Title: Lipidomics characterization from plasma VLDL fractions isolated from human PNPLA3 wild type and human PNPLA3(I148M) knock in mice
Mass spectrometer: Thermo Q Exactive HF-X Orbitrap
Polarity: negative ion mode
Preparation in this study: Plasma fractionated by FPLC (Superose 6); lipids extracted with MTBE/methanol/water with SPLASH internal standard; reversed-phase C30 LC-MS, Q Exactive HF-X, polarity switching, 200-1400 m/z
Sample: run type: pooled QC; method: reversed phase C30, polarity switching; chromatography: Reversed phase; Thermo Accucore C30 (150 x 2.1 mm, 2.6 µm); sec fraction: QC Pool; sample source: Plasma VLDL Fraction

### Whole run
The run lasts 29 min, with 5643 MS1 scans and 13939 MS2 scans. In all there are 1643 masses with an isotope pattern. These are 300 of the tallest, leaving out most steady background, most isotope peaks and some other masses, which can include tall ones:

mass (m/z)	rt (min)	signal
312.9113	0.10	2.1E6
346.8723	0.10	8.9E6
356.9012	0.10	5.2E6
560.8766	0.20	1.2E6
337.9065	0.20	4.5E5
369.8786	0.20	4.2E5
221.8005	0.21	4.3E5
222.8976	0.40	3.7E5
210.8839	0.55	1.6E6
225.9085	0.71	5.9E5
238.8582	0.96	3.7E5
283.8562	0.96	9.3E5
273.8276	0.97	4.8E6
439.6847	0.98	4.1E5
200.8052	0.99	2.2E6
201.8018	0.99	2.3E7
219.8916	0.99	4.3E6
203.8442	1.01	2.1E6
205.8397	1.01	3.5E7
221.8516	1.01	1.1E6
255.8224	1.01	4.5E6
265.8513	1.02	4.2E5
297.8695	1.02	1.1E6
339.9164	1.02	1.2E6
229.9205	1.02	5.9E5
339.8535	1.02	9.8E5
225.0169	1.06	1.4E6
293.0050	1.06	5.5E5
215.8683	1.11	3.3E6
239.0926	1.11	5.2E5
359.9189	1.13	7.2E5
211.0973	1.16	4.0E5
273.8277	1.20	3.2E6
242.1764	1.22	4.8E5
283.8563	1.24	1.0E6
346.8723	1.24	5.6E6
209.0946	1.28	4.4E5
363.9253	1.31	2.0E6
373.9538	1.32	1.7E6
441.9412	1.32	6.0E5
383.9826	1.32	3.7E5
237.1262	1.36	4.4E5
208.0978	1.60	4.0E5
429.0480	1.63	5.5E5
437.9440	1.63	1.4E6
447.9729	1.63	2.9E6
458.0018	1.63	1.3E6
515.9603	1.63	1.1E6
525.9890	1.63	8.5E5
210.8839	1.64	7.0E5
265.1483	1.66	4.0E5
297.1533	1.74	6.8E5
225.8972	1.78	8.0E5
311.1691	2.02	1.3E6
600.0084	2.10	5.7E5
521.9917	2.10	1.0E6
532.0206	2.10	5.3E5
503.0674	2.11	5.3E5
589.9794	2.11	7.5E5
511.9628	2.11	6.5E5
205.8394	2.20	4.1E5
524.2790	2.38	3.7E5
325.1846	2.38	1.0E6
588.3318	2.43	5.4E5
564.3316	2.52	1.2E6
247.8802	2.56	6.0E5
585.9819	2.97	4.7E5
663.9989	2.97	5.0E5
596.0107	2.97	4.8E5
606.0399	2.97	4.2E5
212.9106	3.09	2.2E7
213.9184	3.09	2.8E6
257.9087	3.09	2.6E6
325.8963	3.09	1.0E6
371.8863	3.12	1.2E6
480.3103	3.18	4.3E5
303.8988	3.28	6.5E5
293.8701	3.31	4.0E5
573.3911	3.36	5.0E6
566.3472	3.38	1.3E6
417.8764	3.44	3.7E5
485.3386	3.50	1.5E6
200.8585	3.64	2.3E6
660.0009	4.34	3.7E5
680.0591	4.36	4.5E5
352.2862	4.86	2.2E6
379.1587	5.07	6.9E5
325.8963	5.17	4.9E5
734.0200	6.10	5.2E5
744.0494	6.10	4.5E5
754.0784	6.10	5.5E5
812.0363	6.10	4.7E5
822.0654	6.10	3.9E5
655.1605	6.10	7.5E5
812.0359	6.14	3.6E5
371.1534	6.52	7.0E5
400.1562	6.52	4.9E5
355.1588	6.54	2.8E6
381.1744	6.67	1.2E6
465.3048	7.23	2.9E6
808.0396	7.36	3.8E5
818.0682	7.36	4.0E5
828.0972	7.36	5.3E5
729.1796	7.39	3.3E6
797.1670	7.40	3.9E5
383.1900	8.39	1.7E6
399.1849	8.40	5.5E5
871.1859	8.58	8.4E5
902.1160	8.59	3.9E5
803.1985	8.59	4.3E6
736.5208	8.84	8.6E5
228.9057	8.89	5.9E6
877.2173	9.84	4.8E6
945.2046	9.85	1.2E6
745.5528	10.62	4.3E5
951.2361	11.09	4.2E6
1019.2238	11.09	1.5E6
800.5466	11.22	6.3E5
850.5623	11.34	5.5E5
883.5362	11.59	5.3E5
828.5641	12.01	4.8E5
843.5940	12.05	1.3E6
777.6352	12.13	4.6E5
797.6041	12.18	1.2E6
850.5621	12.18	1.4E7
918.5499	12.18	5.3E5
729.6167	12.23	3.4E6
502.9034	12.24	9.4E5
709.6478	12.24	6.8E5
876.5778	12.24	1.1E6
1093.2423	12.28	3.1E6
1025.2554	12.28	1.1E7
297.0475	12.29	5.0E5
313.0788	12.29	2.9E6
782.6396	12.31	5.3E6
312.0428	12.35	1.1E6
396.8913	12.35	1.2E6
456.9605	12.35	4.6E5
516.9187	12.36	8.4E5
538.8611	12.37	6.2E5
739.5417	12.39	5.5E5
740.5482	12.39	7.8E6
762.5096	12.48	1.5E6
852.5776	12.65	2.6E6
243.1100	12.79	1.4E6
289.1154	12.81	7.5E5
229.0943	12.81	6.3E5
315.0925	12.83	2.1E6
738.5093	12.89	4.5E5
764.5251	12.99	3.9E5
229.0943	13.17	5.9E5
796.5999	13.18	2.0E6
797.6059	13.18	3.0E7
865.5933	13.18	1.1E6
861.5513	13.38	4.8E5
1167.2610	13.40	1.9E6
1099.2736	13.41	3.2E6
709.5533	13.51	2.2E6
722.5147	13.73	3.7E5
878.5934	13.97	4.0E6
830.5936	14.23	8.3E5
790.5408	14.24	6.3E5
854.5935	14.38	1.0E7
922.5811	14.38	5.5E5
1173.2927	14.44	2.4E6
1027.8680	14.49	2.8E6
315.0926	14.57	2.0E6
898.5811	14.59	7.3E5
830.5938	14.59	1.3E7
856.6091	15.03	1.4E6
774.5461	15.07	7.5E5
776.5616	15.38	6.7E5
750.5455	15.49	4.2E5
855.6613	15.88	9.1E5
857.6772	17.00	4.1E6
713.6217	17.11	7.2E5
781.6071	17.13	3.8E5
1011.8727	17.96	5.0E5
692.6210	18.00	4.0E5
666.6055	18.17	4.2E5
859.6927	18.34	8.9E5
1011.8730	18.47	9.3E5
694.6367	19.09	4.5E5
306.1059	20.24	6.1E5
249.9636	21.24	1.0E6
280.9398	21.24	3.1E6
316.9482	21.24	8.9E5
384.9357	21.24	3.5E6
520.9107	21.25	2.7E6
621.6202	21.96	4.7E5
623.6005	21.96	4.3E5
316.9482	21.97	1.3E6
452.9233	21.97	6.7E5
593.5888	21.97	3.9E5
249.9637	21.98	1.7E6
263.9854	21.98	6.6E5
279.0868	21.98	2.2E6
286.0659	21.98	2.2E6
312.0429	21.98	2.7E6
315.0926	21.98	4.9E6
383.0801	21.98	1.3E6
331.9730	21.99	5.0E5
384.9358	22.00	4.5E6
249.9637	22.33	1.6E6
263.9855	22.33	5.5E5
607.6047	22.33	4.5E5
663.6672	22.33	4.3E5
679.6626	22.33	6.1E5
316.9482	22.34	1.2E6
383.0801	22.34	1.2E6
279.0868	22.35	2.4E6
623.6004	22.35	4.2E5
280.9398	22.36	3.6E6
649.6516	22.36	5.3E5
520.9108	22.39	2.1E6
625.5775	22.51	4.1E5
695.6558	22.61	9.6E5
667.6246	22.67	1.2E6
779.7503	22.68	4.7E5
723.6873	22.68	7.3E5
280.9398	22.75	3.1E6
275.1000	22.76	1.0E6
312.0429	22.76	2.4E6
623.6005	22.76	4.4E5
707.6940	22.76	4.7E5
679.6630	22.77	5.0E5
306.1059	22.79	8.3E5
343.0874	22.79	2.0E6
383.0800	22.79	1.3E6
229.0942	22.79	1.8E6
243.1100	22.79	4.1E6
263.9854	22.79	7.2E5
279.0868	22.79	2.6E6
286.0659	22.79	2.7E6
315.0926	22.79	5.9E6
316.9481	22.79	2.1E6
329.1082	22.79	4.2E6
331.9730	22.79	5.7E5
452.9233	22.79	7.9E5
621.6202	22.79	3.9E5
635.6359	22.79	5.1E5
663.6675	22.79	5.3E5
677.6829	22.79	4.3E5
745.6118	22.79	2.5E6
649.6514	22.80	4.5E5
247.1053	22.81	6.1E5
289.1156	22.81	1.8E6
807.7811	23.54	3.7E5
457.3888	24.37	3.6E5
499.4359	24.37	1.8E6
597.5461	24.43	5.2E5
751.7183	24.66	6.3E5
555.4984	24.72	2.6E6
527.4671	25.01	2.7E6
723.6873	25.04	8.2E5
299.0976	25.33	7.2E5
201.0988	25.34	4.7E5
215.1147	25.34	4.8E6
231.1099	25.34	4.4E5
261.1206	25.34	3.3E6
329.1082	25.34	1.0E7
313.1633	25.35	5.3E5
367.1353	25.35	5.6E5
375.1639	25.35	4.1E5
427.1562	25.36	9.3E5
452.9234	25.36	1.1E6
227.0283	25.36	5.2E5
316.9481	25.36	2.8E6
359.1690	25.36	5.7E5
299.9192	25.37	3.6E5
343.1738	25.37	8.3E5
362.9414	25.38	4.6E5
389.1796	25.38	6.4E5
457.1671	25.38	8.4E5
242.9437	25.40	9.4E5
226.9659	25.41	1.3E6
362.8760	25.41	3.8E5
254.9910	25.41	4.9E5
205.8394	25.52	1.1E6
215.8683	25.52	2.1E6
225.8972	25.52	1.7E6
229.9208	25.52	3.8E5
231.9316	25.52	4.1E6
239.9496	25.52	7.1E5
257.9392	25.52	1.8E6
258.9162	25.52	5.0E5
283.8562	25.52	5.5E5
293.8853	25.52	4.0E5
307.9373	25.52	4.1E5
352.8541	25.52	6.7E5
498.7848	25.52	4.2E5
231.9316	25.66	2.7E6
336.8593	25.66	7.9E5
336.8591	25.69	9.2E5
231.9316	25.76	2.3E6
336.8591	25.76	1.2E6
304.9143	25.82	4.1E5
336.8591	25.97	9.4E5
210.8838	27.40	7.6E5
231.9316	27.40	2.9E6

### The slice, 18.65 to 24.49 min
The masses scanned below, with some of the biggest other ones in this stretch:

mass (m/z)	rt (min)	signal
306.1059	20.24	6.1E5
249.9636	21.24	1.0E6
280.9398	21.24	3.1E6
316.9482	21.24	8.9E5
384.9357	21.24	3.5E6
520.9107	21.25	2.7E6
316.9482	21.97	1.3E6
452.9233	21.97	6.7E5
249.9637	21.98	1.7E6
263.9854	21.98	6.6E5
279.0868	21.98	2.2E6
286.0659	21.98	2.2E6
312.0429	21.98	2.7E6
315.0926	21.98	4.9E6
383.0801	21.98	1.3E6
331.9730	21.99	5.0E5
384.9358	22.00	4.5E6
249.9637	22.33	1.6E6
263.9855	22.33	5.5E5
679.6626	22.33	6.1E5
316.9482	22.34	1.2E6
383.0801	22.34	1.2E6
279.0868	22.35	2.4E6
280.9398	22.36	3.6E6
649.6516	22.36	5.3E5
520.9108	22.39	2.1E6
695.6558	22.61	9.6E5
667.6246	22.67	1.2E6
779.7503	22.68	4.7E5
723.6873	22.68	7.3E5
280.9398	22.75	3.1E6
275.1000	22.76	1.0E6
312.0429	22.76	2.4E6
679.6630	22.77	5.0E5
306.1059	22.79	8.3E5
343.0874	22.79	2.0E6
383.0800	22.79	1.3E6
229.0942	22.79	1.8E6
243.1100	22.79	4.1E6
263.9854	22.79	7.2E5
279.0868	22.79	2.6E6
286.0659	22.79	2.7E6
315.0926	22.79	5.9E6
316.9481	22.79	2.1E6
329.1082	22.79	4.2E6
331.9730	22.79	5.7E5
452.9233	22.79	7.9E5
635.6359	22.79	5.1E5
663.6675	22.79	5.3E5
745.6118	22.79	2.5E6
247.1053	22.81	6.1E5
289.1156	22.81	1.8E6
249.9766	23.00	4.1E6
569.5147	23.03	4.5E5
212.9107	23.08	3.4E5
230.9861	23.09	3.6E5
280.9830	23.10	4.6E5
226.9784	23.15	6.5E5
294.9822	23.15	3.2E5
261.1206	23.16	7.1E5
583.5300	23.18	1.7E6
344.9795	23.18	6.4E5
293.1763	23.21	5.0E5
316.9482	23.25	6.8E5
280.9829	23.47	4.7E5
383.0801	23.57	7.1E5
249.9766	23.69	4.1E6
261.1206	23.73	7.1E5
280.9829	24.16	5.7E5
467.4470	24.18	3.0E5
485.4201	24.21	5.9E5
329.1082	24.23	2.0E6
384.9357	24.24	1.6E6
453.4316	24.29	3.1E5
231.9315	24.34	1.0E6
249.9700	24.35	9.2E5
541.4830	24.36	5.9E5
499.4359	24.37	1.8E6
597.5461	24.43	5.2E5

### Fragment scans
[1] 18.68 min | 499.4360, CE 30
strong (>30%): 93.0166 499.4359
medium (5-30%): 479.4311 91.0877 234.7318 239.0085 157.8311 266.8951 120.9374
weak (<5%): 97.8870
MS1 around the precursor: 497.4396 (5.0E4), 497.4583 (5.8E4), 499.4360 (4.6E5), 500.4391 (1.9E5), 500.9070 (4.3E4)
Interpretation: The ion is C30H59O5-. Another ion of the same compound would help confirm this. Some main peaks are unassigned, so the spectrum may be mixed.

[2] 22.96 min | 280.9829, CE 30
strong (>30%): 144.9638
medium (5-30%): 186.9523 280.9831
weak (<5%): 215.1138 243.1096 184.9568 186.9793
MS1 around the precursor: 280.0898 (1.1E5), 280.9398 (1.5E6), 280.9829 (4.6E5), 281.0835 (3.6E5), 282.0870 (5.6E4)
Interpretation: Reads as inorganic or metal-containing ion. (p = 0.80) The spectrum may be mixed.

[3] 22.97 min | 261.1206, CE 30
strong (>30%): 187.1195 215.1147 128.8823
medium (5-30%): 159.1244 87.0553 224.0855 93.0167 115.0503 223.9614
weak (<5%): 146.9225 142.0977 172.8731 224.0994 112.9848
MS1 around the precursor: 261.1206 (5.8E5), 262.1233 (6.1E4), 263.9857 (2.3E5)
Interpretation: Tentative composition C9H17N4O5-. (p = 0.71).
Peaks:
87.0553: C3H7N2O-
115.0503: C4H7N2O2-
142.0977: C6H12N3O-
159.1244: C6H15N4O-
187.1195: C7H15N4O2-
215.1147: C8H15N4O3-

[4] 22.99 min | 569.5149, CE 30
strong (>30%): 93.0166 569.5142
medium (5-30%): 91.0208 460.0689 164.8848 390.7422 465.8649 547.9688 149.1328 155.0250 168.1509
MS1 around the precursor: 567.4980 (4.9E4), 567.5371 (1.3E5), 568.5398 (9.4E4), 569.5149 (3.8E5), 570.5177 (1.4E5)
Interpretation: Tentative composition C35H69O5-. Another ion of the same compound would help confirm this. Some main peaks are unassigned, so the spectrum may be mixed.

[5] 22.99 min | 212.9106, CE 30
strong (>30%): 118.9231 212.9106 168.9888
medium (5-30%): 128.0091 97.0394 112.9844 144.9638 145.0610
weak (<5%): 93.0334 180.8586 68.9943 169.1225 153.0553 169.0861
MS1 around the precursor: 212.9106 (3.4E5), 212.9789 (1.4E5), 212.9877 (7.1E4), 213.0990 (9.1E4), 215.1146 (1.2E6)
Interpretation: Reads as inorganic or metal-containing ion. (p = 0.80)

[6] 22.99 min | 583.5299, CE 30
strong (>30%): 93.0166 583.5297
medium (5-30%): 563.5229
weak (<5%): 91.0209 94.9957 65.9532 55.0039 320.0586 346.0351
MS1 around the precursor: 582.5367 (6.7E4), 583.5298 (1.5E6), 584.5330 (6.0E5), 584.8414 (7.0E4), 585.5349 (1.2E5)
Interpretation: Tentative composition C36H71O5-. Another ion of the same compound would help confirm this. Some main peaks are unassigned, so the spectrum may be mixed.

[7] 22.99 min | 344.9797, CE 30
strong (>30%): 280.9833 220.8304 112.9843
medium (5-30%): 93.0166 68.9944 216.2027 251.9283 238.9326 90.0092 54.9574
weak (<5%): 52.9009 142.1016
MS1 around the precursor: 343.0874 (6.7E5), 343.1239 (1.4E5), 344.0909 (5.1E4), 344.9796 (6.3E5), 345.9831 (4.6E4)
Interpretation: Reads as inorganic or metal-containing ion. (p = 0.80)

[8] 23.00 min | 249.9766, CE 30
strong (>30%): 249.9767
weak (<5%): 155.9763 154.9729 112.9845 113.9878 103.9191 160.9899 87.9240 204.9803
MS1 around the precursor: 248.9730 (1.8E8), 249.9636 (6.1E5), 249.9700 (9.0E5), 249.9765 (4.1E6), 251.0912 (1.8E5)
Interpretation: Reads as inorganic or metal-containing ion. (p = 0.80)

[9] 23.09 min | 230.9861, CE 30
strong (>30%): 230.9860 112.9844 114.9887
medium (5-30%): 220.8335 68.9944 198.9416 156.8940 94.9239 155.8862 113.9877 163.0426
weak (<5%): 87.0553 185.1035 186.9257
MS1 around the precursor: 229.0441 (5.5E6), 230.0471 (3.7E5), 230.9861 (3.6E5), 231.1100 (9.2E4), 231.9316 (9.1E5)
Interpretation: Reads as inorganic or metal-containing ion. (p = 0.80)

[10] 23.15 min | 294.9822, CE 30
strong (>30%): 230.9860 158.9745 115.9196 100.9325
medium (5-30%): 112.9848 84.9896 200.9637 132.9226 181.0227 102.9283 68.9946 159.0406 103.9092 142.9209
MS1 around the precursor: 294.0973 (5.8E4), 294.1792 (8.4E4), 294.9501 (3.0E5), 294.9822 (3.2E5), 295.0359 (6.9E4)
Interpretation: Reads as inorganic or metal-containing ion. (p = 0.80) The spectrum may be mixed.

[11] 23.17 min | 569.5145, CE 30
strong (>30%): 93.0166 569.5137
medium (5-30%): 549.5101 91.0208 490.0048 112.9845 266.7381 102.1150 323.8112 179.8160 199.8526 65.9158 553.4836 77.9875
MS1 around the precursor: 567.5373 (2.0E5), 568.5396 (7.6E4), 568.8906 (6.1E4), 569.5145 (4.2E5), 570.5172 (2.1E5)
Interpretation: Tentative composition C35H69O5-. Another ion of the same compound would help confirm this. Some main peaks are unassigned, so the spectrum may be mixed.

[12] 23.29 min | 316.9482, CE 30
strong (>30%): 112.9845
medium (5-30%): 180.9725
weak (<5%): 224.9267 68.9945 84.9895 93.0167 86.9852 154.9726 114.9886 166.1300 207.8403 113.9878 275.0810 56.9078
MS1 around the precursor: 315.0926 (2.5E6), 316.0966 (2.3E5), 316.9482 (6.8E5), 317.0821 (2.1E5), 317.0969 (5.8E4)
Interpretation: Reads as inorganic or metal-containing ion. (p = 0.80)

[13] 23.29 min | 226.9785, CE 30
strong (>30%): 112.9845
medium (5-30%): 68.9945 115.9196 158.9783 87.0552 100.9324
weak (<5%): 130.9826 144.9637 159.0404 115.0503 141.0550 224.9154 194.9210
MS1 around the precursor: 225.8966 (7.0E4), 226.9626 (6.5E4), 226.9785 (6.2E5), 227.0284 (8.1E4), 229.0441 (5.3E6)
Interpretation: Reads as inorganic or metal-containing ion. (p = 0.80)

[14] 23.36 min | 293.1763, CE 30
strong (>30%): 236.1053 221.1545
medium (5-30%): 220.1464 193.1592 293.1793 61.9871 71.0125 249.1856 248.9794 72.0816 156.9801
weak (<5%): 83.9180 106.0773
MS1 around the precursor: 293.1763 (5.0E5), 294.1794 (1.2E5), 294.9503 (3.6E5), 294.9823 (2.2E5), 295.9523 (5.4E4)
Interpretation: [M-H]- of C17H26O4; probably CC(C)(C)C1=CC(O)(CCC(=O)O)C=C(C(C)(C)C)C1=O or a near isomer. (p = 0.80).
Possible structures for C17H26O4 [M-H]- (probability):
CC(C)(C)C1=CC(O)(CCC(=O)O)C=C(C(C)(C)C)C1=O: 0.43
something else: 0.57
Peaks:
193.1592: C13H21O-
220.1464: C14H20O2-•
221.1545: C14H21O2-
236.1053: C13H16O4-•
249.1856: C16H25O2-

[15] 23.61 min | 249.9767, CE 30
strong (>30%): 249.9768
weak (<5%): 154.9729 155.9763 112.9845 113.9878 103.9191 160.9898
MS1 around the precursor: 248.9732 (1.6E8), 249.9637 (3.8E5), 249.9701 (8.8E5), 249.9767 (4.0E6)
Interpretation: Reads as inorganic or metal-containing ion. (p = 0.80)

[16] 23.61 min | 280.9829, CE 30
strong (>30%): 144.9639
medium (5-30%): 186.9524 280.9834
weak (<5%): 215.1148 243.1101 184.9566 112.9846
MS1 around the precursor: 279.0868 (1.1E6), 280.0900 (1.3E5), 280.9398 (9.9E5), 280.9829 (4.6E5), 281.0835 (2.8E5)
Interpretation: Reads as inorganic or metal-containing ion. (p = 0.80) The spectrum may be mixed.

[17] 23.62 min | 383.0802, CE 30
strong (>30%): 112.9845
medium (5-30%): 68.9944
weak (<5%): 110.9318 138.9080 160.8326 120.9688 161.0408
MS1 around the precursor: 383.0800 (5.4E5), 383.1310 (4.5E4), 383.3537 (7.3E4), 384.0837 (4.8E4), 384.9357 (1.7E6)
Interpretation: Reads as inorganic or metal-containing ion. (p = 0.65)

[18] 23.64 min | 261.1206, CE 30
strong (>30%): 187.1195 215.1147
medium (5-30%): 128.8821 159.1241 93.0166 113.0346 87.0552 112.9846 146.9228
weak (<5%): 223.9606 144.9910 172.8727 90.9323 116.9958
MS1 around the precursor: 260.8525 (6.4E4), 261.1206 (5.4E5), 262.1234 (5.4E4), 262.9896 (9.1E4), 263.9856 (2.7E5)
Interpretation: Tentative composition C9H17N4O5-. (p = 0.71).
Peaks:
113.0346: C4H5N2O2-
159.1241: C6H15N4O-
187.1195: C7H15N4O2-
215.1147: C8H15N4O3-

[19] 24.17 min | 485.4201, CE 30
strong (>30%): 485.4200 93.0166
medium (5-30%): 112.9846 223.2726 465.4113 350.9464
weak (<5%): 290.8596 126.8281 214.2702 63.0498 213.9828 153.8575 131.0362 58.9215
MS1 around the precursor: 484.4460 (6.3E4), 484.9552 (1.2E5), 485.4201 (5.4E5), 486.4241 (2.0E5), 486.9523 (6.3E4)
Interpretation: Tentative composition C29H57O5-. Another ion of the same compound would help confirm this. Some main peaks are unassigned, so the spectrum may be mixed.

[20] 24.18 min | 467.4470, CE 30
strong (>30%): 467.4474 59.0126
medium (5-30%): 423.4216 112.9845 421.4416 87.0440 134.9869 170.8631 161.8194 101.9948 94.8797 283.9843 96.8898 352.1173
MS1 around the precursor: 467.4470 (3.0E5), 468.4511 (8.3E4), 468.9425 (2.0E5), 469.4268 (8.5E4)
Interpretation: Tentative composition C30H59O3-.

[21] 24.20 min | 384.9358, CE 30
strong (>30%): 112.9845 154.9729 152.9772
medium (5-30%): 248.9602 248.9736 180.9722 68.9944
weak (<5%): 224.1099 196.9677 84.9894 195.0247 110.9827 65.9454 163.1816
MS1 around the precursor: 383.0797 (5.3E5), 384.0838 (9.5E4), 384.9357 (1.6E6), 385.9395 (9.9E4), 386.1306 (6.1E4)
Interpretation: Reads as inorganic or metal-containing ion. (p = 0.80)

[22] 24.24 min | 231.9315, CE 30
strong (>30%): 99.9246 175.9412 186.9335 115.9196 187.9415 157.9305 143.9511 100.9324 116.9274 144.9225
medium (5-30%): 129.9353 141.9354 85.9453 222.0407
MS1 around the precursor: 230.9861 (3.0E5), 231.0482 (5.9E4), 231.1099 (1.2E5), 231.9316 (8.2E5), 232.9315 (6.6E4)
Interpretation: Reads as inorganic or metal-containing ion. (p = 0.80)

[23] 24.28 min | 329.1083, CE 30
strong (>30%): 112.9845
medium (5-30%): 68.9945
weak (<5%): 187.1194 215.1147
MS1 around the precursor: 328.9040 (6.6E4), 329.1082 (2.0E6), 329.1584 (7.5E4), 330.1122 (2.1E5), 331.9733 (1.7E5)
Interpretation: C10H16F3N4O5-; most likely C8H16N4O3 as [M+CF3COO]-. No structure assigned. Another ion of the same compound would help confirm this. (p = 0.82).
Peaks:
112.9845: C2F3O2-

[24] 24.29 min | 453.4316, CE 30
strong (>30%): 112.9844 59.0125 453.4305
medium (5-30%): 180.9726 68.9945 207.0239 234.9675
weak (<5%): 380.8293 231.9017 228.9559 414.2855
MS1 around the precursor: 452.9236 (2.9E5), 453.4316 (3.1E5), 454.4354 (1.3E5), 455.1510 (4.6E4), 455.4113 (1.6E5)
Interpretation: The ion is C29H57O3-. A better scan would help confirm this. Some main peaks are unassigned, so the spectrum may be mixed.

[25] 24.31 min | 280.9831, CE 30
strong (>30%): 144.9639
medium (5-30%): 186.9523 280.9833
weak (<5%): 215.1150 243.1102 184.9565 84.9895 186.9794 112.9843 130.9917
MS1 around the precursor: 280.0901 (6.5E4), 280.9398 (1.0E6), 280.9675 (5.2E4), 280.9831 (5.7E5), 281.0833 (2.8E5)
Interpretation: Reads as inorganic or metal-containing ion. (p = 0.80) The spectrum may be mixed.

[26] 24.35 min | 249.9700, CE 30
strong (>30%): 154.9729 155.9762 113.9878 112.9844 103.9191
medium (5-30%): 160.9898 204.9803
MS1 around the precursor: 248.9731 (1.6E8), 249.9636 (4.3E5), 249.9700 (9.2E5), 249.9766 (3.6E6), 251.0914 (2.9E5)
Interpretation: Reads as inorganic or metal-containing ion. (p = 0.80) The spectrum may be mixed.

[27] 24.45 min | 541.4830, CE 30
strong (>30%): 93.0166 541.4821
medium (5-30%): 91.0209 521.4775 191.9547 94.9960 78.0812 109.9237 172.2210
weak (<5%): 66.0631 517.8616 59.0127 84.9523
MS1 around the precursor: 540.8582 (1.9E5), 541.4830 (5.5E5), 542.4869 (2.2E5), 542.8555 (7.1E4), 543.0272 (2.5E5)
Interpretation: Tentative composition C33H65O5-. Another ion of the same compound would help confirm this. Some main peaks are unassigned, so the spectrum may be mixed.

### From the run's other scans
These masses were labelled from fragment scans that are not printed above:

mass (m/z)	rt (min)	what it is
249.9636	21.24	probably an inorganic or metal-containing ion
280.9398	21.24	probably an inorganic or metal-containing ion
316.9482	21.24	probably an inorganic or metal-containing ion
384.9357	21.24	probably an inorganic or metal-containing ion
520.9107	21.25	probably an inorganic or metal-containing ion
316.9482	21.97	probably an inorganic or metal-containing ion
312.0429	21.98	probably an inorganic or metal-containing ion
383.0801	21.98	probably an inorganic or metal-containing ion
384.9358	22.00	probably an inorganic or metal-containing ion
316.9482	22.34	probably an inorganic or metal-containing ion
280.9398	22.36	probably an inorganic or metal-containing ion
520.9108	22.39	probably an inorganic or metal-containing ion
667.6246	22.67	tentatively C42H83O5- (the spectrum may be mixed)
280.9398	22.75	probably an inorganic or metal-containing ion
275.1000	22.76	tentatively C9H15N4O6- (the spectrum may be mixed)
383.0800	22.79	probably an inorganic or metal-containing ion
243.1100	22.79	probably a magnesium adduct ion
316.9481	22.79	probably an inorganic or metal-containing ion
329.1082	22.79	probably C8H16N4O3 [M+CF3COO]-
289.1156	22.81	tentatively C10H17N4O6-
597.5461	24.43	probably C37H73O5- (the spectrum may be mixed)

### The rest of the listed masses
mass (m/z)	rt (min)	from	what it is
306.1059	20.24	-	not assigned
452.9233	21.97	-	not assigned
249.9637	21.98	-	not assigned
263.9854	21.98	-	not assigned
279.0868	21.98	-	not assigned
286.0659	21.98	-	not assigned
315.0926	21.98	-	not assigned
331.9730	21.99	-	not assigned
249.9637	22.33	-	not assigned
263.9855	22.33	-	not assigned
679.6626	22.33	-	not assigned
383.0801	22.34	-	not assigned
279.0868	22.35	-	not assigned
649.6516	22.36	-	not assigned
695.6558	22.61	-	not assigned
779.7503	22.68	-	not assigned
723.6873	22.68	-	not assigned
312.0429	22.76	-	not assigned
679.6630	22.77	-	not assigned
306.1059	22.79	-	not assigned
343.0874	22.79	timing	probably [M+HCOO+HCOONa]- of the molecule that gives 275.1000 (tentatively C8H14N4O4)
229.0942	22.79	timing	probably [M-H]- of the molecule that gives 275.1000 (tentatively C8H14N4O4)
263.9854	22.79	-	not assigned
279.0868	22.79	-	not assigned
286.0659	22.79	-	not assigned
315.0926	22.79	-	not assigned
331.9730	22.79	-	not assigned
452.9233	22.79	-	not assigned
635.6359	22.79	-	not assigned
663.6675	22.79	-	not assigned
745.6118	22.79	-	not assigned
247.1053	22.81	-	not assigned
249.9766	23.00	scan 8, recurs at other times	probably an inorganic or metal-containing ion (perhaps background, or a peak's tail)
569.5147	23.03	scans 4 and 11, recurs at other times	tentatively C35H69O5- (the spectrum may be mixed) (perhaps background, or a peak's tail)
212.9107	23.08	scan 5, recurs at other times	probably an inorganic or metal-containing ion (perhaps background, or a peak's tail)
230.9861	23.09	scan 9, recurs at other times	probably an inorganic or metal-containing ion (perhaps background, or a peak's tail)
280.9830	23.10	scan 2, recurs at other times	probably an inorganic or metal-containing ion (perhaps background, or a peak's tail)
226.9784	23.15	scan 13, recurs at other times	probably an inorganic or metal-containing ion (perhaps background, or a peak's tail)
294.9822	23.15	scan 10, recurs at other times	probably an inorganic or metal-containing ion (perhaps background, or a peak's tail)
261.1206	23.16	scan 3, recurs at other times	tentatively C9H17N4O5- (perhaps background, or a peak's tail)
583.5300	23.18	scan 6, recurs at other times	tentatively C36H71O5- (the spectrum may be mixed) (perhaps background, or a peak's tail)
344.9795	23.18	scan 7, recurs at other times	probably an inorganic or metal-containing ion (perhaps background, or a peak's tail)
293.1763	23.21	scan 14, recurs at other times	likely CC(C)(C)C1=CC(O)(CCC(=O)O)C=C(C(C)(C)C)C1=O or an isomer, C17H26O4 [M-H]-, usually a lab contaminant (perhaps background, or a peak's tail)
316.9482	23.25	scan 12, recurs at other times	probably an inorganic or metal-containing ion (perhaps background, or a peak's tail)
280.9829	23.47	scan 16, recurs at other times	probably an inorganic or metal-containing ion (perhaps background, or a peak's tail)
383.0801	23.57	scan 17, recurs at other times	probably an inorganic or metal-containing ion (perhaps background, or a peak's tail)
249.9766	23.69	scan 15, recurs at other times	probably an inorganic or metal-containing ion (perhaps background, or a peak's tail)
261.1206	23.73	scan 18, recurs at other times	tentatively C9H17N4O5- (perhaps background, or a peak's tail)
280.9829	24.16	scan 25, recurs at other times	probably an inorganic or metal-containing ion (perhaps background, or a peak's tail)
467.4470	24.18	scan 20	tentatively C30H59O3-
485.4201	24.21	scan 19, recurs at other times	tentatively C29H57O5- (the spectrum may be mixed) (perhaps background, or a peak's tail)
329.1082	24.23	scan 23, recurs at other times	probably C8H16N4O3 [M+CF3COO]- (perhaps background, or a peak's tail)
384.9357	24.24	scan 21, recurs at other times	probably an inorganic or metal-containing ion (perhaps background, or a peak's tail)
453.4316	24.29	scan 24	probably C29H57O3- (the spectrum may be mixed)
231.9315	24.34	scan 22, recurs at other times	probably an inorganic or metal-containing ion (perhaps background, or a peak's tail)
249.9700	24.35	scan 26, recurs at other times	probably an inorganic or metal-containing ion (perhaps background, or a peak's tail)
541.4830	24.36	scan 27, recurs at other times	tentatively C33H65O5- (the spectrum may be mixed) (perhaps background, or a peak's tail)
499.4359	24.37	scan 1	probably C30H59O5- (the spectrum may be mixed)

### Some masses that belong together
- At 22.76 min, 3 masses probably come from one molecule, C8H14N4O4: 275.1000 [M+HCOO]-, 229.0942 [M-H]- and 343.0874 [M+HCOO+HCOONa]-.